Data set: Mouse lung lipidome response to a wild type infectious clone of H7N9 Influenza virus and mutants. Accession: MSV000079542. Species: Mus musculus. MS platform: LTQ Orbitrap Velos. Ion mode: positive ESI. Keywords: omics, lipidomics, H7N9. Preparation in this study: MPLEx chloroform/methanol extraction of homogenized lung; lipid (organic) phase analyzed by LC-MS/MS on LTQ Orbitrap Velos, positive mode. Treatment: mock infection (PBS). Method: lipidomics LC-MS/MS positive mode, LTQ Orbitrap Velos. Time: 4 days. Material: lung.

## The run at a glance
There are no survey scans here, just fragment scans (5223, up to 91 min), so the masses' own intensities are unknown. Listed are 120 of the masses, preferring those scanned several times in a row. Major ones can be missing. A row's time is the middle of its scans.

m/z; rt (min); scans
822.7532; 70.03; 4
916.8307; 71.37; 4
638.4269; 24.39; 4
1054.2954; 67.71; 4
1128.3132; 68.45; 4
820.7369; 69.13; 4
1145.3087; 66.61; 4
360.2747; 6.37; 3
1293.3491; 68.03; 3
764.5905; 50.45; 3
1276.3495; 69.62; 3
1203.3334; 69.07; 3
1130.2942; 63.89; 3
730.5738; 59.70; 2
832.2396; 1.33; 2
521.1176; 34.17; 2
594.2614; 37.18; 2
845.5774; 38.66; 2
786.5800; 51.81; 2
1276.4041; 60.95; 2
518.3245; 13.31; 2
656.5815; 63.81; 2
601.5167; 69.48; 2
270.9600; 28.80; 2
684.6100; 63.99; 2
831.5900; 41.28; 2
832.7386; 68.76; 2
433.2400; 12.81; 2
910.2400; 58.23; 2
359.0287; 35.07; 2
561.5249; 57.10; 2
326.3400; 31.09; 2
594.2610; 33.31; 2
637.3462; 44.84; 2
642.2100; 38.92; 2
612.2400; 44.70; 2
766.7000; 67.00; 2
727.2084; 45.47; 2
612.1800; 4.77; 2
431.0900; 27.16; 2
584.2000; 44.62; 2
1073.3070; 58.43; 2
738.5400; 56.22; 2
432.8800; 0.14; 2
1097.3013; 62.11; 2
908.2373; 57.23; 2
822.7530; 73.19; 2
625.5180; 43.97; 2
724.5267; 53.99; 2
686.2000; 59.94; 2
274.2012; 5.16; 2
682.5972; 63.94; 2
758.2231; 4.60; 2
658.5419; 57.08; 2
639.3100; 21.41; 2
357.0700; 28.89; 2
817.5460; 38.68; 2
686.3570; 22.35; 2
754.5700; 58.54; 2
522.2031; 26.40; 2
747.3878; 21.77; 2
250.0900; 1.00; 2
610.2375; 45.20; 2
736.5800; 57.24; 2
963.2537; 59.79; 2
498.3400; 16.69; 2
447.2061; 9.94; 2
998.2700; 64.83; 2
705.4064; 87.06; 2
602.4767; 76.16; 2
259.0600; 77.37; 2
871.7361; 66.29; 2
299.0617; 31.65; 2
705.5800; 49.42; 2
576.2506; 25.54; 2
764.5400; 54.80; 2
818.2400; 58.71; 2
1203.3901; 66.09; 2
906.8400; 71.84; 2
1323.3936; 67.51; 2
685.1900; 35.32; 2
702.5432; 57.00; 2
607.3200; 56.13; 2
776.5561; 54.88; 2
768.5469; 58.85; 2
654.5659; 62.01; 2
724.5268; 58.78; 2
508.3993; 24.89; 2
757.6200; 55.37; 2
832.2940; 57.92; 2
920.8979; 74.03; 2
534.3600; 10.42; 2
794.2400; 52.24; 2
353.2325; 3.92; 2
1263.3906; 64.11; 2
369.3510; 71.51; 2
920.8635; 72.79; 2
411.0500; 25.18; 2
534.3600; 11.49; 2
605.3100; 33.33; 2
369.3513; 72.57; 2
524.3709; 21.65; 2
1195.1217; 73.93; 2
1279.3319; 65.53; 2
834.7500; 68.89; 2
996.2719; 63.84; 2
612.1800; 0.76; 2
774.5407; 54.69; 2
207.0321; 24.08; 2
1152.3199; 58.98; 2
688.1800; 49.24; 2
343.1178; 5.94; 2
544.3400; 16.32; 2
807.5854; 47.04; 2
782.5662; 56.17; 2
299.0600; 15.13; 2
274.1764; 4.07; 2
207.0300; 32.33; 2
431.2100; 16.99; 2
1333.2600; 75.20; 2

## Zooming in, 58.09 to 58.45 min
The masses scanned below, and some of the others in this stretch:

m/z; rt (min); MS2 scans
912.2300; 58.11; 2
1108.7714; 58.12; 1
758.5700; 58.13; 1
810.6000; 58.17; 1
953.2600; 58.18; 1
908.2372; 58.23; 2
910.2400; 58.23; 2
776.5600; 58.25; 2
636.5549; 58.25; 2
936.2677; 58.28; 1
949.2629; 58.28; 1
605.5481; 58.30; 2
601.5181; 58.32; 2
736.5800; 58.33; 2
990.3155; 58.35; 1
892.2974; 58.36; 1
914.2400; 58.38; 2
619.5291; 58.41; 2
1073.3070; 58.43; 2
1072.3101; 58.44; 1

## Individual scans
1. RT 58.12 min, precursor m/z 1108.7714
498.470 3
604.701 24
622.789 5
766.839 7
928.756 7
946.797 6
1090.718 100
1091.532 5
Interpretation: Best ion formula, uncertain: C58H110NO18+. This scan alone may not settle the call. Some main peaks are unassigned, so the spectrum may be mixed.

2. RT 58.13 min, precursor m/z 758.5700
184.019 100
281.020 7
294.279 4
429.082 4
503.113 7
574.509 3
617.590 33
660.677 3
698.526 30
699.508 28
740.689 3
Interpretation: Best ion formula, uncertain: C42H81NO8P+. This scan alone may not settle the call. Some main peaks are unassigned, so the spectrum may be mixed.

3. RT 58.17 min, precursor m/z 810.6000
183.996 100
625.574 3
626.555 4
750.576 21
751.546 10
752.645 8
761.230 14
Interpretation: Best ion formula, uncertain: C46H85NO8P+.

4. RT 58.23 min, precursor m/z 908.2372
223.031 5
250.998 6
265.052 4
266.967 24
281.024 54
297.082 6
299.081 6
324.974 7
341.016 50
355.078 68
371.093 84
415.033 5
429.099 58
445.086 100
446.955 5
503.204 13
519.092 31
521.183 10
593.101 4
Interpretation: Reads as siloxane background ion. This scan alone may not settle the call.

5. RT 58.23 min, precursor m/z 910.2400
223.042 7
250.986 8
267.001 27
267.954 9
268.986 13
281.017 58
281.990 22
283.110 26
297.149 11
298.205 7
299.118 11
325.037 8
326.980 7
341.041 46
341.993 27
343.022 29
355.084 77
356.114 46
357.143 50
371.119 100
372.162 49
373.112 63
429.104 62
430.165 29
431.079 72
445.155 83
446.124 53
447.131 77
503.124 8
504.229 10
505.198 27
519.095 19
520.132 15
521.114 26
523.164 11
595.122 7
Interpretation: Reads as siloxane background ion. This scan alone may not settle the call.

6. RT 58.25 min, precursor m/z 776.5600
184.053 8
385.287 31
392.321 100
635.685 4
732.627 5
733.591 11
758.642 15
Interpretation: Best ion formula, uncertain: C45H79NO7P+. This scan alone may not settle the call.

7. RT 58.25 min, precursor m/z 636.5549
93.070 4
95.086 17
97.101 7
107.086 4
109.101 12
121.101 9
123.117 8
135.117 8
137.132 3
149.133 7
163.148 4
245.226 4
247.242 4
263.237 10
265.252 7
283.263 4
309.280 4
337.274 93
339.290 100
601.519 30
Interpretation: Assigned ions: 601.519 C39H69O4+, 339.290 C21H39O3+, 337.274 C21H37O3+. [M+NH4]+ of DG 18:1_18:2, C39H70O5 (rule-based lipid annotation).

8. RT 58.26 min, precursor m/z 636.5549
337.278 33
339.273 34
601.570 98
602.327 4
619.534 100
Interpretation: Best ion formula, uncertain: C39H74NO5+.

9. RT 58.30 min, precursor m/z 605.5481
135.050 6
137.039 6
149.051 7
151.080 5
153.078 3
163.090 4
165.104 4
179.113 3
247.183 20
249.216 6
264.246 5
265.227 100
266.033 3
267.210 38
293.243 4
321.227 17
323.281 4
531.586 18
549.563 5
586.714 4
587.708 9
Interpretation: Best ion formula, uncertain: C39H73O4+. This scan alone may not settle the call.

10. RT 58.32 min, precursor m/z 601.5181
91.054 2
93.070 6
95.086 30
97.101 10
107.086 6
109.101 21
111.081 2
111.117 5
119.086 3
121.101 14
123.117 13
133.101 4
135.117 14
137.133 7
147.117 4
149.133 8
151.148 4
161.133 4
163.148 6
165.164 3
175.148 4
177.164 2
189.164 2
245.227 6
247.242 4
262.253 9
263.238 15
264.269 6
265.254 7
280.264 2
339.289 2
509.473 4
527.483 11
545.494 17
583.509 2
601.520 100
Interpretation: Appears at about the same time as scan 7, and the two masses fit one molecule, C39H70O5, as [M+NH4]+ there and [M+H-H2O]+ here. That would make the ion C39H69O4+.

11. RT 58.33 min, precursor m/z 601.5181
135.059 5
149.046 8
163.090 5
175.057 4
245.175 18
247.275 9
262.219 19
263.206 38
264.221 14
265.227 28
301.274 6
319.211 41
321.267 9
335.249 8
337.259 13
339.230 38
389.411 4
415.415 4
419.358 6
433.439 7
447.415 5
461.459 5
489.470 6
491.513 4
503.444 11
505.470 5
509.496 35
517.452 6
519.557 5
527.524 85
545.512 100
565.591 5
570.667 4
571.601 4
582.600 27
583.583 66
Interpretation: Appears at about the same time as scan 7, and the two masses fit one molecule, C39H70O5, as [M+NH4]+ there and [M+H-H2O]+ here. The ion is then C39H69O4+.

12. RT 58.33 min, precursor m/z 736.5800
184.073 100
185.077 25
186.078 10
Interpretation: Tentatively the lipid PC O-32:0;O (C40H82NO8P, [M+H]+).

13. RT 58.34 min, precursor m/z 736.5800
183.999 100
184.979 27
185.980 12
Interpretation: Best ion formula, uncertain: C40H83NO8P+. This scan alone may not settle the call.

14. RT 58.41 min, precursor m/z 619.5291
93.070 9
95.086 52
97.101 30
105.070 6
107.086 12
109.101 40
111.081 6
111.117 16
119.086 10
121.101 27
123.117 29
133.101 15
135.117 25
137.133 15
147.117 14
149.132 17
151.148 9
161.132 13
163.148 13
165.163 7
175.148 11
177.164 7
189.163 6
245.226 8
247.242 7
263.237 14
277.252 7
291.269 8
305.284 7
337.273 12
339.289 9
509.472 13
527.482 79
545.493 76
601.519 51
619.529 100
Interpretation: Ion C39H71O5+, likely [M+H]+ of C39H70O5; structure open.

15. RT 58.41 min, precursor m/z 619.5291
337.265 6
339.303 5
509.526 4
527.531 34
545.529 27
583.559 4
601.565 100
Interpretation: Ion formula C39H71O5+; adduct and structure open. This scan alone may not settle the call. Some main peaks are unassigned, so the spectrum may be mixed.

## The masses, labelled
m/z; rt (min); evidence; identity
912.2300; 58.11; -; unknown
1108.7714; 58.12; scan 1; tentatively C58H110NO18+ (the spectrum may be mixed)
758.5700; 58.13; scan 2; tentatively C42H81NO8P+ (the spectrum may be mixed)
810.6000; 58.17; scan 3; tentatively C46H85NO8P+
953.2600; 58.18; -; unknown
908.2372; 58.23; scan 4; probably a siloxane background ion
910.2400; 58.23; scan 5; probably a siloxane background ion
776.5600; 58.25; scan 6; tentatively C45H79NO7P+
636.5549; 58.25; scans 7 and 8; DG 18:1_18:2, C39H70O5 [M+NH4]+
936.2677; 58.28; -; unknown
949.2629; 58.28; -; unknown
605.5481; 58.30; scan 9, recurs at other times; tentatively C39H73O4+ (perhaps background, or a peak's tail)
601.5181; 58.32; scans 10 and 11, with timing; probably [M+H-H2O]+ of the molecule that gives 636.5549 (DG 18:1_18:2)
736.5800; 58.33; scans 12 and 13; tentatively PC O-32:0;O, C40H82NO8P [M+H]+
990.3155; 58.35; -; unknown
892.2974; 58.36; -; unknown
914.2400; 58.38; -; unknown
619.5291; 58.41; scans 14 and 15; probably C39H70O5 [M+H]+
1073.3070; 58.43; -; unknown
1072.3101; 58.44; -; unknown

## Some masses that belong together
- At 58.25 min, 2 masses probably come from one molecule, DG 18:1_18:2 (C39H70O5): 636.5549 [M+NH4]+ and 601.5181 [M+H-H2O]+.